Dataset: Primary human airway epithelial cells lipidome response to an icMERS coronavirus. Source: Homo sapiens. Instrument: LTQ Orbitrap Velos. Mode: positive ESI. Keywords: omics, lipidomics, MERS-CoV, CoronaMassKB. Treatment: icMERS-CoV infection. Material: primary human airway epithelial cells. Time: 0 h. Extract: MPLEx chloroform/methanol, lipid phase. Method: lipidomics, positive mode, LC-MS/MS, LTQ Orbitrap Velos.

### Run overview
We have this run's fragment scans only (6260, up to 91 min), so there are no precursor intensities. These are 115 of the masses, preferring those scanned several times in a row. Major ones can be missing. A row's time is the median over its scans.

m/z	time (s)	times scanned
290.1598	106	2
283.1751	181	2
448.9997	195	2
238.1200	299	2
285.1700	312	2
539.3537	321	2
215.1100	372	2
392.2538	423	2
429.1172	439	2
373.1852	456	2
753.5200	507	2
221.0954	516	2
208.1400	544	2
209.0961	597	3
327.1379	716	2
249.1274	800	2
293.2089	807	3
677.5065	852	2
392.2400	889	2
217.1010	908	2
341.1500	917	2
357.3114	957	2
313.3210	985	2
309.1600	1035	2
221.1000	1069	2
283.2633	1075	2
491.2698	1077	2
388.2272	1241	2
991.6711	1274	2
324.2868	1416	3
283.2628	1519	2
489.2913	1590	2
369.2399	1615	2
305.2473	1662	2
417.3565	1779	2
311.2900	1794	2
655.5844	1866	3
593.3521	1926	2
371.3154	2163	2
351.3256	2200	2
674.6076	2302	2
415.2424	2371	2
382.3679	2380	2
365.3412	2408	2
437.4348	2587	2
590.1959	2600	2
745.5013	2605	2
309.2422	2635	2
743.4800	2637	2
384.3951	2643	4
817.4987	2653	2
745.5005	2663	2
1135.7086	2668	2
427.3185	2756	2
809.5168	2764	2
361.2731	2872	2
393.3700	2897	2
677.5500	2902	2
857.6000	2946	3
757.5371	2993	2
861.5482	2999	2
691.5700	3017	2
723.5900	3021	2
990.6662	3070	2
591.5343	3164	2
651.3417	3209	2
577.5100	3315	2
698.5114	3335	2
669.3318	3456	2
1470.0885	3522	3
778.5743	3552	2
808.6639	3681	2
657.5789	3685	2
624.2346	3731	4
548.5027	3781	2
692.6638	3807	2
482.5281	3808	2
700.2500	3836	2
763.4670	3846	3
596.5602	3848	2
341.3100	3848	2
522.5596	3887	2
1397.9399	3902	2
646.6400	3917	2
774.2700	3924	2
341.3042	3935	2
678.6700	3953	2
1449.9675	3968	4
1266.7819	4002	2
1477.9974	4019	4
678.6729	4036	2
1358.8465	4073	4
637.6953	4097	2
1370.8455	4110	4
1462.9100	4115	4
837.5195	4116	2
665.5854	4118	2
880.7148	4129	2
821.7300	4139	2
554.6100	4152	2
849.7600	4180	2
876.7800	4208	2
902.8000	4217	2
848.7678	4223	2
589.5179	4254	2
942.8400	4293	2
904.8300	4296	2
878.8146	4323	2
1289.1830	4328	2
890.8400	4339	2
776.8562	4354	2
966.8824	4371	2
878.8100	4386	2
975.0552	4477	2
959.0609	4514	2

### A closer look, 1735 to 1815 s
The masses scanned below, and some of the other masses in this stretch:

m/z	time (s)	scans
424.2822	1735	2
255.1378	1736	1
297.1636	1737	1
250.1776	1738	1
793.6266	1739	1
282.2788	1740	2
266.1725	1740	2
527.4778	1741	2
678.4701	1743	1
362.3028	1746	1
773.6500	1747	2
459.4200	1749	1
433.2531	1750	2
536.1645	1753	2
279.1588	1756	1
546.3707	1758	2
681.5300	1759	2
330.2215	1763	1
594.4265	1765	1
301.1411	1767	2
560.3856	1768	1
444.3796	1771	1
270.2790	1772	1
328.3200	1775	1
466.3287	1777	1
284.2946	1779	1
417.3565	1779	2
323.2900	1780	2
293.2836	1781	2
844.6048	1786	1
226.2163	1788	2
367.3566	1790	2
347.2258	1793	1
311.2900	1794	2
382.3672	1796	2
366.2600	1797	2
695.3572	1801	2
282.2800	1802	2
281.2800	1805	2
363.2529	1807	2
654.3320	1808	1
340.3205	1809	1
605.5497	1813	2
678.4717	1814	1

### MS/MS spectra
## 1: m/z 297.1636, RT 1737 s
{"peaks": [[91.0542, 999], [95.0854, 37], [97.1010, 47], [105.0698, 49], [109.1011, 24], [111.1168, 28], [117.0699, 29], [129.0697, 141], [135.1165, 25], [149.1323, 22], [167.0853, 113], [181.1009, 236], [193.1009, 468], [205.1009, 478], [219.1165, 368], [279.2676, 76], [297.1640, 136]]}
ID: The ion is C23H21+. Confidence 0.94.
Annotated peaks:
- m/z 297.1640 C23H21+ precursor
- m/z 219.1165 C17H15+ (loss of C6H6)
- m/z 205.1009 C16H13+ (loss of C7H8)
- m/z 193.1009 C15H13+
- m/z 181.1009 C14H13+
- m/z 167.0853 C13H11+
- m/z 129.0697 C10H9+
- m/z 105.0698 C8H9+
- m/z 97.1010 C7H13+
- m/z 91.0542 C7H7+

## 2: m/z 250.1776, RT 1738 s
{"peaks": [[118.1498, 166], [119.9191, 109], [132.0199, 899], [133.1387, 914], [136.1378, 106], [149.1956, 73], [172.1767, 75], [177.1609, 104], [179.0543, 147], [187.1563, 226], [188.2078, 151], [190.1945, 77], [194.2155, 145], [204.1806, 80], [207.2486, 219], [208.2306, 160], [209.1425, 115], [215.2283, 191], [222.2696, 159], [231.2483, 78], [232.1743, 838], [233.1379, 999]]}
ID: Best ion formula, uncertain: C13H25NNaO2+. This ion alone may not settle the call. Much of the strong signal is not assigned to this ion.

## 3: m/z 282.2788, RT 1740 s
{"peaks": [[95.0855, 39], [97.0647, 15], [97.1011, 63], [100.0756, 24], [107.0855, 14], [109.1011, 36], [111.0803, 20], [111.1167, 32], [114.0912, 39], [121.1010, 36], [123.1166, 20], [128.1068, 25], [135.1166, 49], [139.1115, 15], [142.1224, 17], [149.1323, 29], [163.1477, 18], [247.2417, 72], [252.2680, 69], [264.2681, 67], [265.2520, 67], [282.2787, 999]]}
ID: The ion is C18H36NO+. Confidence 1.00.
Annotated peaks:
- m/z 282.2787 C18H36NO+ precursor
- m/z 265.2520 C18H33O+ (loss of NH3)
- m/z 264.2681 C18H34N+ (loss of H2O)
- m/z 252.2680 C17H34N+ (loss of CH2O)
- m/z 247.2417 C18H31+ (loss of H2O + NH3)
- m/z 149.1323 C11H17+
- m/z 142.1224 C8H16NO+
- m/z 139.1115 C9H15O+
- m/z 135.1166 C10H15+
- m/z 128.1068 C7H14NO+
- m/z 123.1166 C9H15+
- m/z 121.1010 C9H13+
- m/z 114.0912 C6H12NO+
- m/z 111.1167 C8H15+
- m/z 111.0803 C7H11O+
- m/z 109.1011 C8H13+
- m/z 107.0855 C8H11+
- m/z 100.0756 C5H10NO+
- m/z 97.1011 C7H13+
- m/z 97.0647 C6H9O+
- m/z 95.0855 C7H11+

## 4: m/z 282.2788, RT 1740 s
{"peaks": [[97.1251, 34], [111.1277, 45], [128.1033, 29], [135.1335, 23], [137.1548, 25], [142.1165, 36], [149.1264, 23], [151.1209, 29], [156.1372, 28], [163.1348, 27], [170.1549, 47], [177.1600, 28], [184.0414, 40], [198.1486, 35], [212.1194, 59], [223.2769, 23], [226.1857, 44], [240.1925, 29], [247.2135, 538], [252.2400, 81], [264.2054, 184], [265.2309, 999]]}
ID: Best ion formula, uncertain: C18H36NO+. Much of the strong signal is not assigned to this ion.

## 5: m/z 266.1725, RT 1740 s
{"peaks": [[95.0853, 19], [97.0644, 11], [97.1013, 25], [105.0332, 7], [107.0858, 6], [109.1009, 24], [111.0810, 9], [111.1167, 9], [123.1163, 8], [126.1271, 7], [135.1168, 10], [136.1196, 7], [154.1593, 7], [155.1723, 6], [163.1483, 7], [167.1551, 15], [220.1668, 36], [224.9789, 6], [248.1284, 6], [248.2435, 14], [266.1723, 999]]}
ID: Best ion formula, uncertain: C13H25NNaO3+. This ion alone may not settle the call. Confidence 0.84.
Annotated peaks:
- m/z 266.1723 C13H25NNaO3+ precursor
- m/z 220.1668 C12H23NNaO+ (loss of CH2O2)
- m/z 163.1483 C12H19+
- m/z 154.1593 C10H20N+
- m/z 135.1168 C10H15+
- m/z 126.1271 C8H16N+
- m/z 123.1163 C9H15+
- m/z 111.1167 C8H15+
- m/z 111.0810 C7H11O+
- m/z 109.1009 C8H13+
- m/z 107.0858 C8H11+
- m/z 105.0332 C7H5O+
- m/z 97.1013 C7H13+
- m/z 97.0644 C6H9O+
- m/z 95.0853 C7H11+

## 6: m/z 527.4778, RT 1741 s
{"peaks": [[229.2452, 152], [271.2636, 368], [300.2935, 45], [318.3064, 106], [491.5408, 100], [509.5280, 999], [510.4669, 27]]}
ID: The ion is C31H63N2O4+. A better scan would help confirm this. Much of the strong signal is not assigned to this ion.

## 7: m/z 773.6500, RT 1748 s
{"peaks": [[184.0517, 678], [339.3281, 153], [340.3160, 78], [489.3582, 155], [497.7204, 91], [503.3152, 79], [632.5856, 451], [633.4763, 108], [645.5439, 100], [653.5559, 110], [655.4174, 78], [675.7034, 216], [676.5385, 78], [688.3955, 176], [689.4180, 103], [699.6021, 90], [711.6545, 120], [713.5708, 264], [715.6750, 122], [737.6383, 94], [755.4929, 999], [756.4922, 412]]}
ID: The ion is C44H90N2O6P+. A better scan would help confirm this.

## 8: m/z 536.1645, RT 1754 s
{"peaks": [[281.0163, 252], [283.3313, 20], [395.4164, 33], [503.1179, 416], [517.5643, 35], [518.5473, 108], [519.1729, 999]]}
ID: Likely siloxane background ion. A better scan would help confirm this. Confidence 0.93.

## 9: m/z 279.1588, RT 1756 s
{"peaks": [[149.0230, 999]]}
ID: Likely formula C16H22O4 ([M+H]+, ion C16H23O4+). Confidence 0.92.
Annotated peaks:
- m/z 149.0230 C8H5O3+

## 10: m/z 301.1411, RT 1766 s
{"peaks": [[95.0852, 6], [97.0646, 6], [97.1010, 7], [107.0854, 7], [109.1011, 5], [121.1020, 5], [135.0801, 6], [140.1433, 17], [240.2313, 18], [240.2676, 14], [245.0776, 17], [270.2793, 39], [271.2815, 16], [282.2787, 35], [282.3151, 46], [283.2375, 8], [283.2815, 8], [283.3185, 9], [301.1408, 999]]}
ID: Best ion formula, uncertain: C16H22NaO4+. This ion alone may not settle the call.

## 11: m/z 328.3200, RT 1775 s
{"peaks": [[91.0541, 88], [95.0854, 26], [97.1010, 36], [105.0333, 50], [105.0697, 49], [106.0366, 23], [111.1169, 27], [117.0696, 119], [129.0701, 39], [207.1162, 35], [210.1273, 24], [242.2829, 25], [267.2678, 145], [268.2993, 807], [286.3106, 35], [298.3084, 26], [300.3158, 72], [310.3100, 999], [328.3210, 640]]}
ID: Likely formula C20H41NO2 ([M+H]+, ion C20H42NO2+). Confidence 0.84.
Annotated peaks:
- m/z 328.3210 C20H42NO2+ precursor
- m/z 310.3100 C20H40NO+ (loss of H2O)
- m/z 268.2993 C18H38N+ (loss of C2H4O2)
- m/z 267.2678 C18H35O+ (loss of C2H7NO)
- m/z 105.0697 C8H9+
- m/z 91.0541 C7H7+
Candidates for C20H41NO2 [M+H]+, with the chance of each:
- N-[(2S,3R)-3-hydroxyoctadecan-2-yl]acetamide, CCCCCCCCCCCCCCCC(O)C(C)NC(C)=O, p=0.10
- N-(18-hydroxyoctadecyl)acetamide, CC(=O)NCCCCCCCCCCCCCCCCCCO, p=0.07
- NAE 18:0, CCCCCCCCCCCCCCCCCC(=O)NCCO, p=0.04
- none of these, p=0.79

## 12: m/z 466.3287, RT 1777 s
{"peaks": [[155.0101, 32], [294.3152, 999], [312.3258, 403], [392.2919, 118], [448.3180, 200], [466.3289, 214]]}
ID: Likely formula C23H48NO6P ([M+H]+, ion C23H49NO6P+). Confidence 0.98. Likely class: Glycerophospholipids.
Annotated peaks:
- m/z 466.3289 C23H49NO6P+ precursor
- m/z 448.3180 C23H47NO5P+ (loss of H2O)
- m/z 392.2919 C20H43NO4P+ (loss of C3H6O2)
- m/z 312.3258 C20H42NO+
- m/z 294.3152 C20H40N+

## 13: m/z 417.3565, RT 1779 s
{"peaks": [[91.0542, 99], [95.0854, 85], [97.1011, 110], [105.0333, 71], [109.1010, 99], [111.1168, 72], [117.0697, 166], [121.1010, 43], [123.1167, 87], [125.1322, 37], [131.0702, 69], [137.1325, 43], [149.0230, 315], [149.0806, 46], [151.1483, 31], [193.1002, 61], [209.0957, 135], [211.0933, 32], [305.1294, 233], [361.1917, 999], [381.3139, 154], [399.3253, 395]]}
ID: Small ions: 123.1167 C9H15+, 117.0697 C9H9+, 111.1168 C8H15+, 109.1010 C8H13+, 97.1011 C7H13+, 95.0854 C7H11+, 91.0542 C7H7+.

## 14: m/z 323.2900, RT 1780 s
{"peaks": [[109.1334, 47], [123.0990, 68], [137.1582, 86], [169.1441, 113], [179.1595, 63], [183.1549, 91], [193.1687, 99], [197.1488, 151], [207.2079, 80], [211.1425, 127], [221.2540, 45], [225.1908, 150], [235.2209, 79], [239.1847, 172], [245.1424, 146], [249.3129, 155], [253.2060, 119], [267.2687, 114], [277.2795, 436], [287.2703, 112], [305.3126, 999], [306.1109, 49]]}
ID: Mass differences fit 2 H2O to 287.2703. Small ions: 169.1441 C8H17N4+.

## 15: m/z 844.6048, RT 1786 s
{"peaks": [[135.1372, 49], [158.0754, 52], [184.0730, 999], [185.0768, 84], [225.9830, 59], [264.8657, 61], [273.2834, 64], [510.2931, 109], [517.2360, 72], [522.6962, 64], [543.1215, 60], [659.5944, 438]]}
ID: phosphatidylserine; PS 40:2; C46H86NO10P; [M+H]+.
Annotated peaks:
- m/z 659.5944 C43H79O4+

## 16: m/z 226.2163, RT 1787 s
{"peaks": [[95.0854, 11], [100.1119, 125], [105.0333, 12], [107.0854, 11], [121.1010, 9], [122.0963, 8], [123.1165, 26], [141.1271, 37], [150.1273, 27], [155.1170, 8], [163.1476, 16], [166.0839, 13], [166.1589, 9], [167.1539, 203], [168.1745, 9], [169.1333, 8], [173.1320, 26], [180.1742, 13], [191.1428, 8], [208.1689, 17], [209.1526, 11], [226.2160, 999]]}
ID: Best ion formula, uncertain: C14H28NO+. The call may need more than this one scan.

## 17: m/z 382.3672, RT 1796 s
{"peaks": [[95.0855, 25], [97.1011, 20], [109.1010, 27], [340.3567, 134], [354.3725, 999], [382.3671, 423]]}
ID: The ion is C24H48NO2+. Confidence 0.99.
Annotated peaks:
- m/z 382.3671 C24H48NO2+ precursor
- m/z 354.3725 C23H48NO+ (loss of CO)
- m/z 340.3567 C22H46NO+ (loss of C2H2O)

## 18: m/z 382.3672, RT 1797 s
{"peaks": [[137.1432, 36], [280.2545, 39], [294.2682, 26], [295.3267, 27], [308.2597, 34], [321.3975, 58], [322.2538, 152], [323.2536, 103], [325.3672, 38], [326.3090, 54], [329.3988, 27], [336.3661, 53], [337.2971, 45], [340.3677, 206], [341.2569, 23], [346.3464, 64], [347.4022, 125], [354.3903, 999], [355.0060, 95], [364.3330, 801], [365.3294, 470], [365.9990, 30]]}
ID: Best ion formula, uncertain: C24H48NO2+.

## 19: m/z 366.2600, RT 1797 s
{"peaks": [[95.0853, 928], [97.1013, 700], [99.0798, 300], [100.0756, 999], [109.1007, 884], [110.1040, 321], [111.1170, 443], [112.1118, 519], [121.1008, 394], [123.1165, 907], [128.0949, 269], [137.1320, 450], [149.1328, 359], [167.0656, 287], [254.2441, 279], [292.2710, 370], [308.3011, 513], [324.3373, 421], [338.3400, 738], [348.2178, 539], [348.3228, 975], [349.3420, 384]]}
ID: Small ions: 149.1328 C11H17+, 137.1320 C10H17+, 123.1165 C9H15+, 121.1008 C9H13+, 112.1118 C7H14N+, 111.1170 C8H15+, 109.1007 C8H13+, 97.1013 C7H13+, 95.0853 C7H11+.

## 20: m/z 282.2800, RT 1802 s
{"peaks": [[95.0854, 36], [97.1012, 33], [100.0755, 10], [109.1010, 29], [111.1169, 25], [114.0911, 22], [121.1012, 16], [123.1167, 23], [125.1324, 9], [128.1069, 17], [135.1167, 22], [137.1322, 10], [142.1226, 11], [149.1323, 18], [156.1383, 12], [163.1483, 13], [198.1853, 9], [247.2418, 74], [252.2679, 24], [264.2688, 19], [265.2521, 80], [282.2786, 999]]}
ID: Tentatively the lipid FA 18:1 amide (C18H35NO, [M+H]+). Confidence 0.61.
Annotated peaks:
- m/z 282.2786 C18H36NO+ precursor
- m/z 265.2521 C18H33O+ (loss of NH3)
- m/z 264.2688 C18H34N+ (loss of H2O)
- m/z 252.2679 C17H34N+ (loss of CH2O)
- m/z 247.2418 C18H31+ (loss of H2O + NH3)
- m/z 198.1853 C12H24NO+ (loss of C6H12)
- m/z 156.1383 C9H18NO+
- m/z 149.1323 C11H17+
- m/z 142.1226 C8H16NO+
- m/z 137.1322 C10H17+
- m/z 135.1167 C10H15+
- m/z 128.1069 C7H14NO+
- m/z 125.1324 C9H17+
- m/z 123.1167 C9H15+
- m/z 121.1012 C9H13+
- m/z 114.0911 C6H12NO+
- m/z 111.1169 C8H15+
- m/z 109.1010 C8H13+
- m/z 100.0755 C5H10NO+
- m/z 97.1012 C7H13+
- m/z 95.0854 C7H11+

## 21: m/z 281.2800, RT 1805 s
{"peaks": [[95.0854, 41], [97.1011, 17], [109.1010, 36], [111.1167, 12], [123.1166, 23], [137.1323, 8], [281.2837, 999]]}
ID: No annotation.

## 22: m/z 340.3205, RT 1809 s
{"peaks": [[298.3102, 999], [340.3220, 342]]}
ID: The ion is C21H42NO2+. Confidence 1.00.
Annotated peaks:
- m/z 340.3220 C21H42NO2+ precursor
- m/z 298.3102 C19H40NO+ (loss of C2H2O)

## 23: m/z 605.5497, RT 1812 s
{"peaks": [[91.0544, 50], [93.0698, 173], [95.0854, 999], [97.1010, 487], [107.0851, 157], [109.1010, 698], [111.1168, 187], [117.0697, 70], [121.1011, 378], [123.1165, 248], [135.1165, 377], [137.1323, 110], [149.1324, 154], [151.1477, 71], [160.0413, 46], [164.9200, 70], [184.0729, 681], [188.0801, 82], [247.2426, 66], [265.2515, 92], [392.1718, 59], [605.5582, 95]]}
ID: Small ions: 151.1477 C11H19+, 149.1324 C11H17+, 137.1323 C10H17+, 135.1165 C10H15+, 123.1165 C9H15+, 121.1011 C9H13+, 117.0697 C9H9+, 111.1168 C8H15+, 109.1010 C8H13+, 107.0851 C8H11+, 97.1010 C7H13+, 95.0854 C7H11+, 93.0698 C7H9+, 91.0544 C7H7+.

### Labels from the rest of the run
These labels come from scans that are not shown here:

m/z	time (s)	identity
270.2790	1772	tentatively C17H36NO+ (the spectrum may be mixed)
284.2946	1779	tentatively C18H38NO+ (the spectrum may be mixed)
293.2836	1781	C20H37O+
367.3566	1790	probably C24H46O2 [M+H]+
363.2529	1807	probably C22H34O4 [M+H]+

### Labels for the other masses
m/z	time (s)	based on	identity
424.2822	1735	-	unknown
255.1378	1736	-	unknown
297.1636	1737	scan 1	C23H21+
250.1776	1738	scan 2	tentatively C13H25NNaO2+ (the spectrum may be mixed)
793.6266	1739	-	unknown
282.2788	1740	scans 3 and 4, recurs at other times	C18H36NO+ (perhaps background, or a peak's tail)
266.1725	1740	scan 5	tentatively C13H25NNaO3+
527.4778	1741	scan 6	probably C31H63N2O4+ (the spectrum may be mixed)
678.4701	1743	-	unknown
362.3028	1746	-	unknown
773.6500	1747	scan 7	probably C44H90N2O6P+
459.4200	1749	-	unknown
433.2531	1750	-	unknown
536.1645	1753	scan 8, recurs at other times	probably a siloxane background ion (perhaps background, or a peak's tail)
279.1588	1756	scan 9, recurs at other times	probably C16H22O4 [M+H]+ (perhaps background, or a peak's tail)
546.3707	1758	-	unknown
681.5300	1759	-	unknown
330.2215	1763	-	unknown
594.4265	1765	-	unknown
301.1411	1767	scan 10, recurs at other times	tentatively C16H22NaO4+ (perhaps background, or a peak's tail)
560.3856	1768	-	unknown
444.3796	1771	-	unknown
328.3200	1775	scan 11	probably C20H41NO2 [M+H]+
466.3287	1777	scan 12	probably C23H48NO6P [M+H]+
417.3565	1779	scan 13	unknown
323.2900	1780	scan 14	unknown
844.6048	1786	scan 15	PS 40:2, C46H86NO10P [M+H]+
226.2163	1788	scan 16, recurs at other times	tentatively C14H28NO+ (perhaps background, or a peak's tail)
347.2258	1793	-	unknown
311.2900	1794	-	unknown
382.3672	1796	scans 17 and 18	C24H48NO2+
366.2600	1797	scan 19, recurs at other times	unknown (perhaps background, or a peak's tail)
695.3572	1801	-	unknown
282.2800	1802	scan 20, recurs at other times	tentatively FA 18:1 amide, C18H35NO [M+H]+, usually a lab contaminant (perhaps background, or a peak's tail)
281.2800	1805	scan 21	unknown
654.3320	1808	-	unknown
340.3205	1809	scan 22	C21H42NO2+
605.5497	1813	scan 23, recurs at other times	unknown (perhaps background, or a peak's tail)
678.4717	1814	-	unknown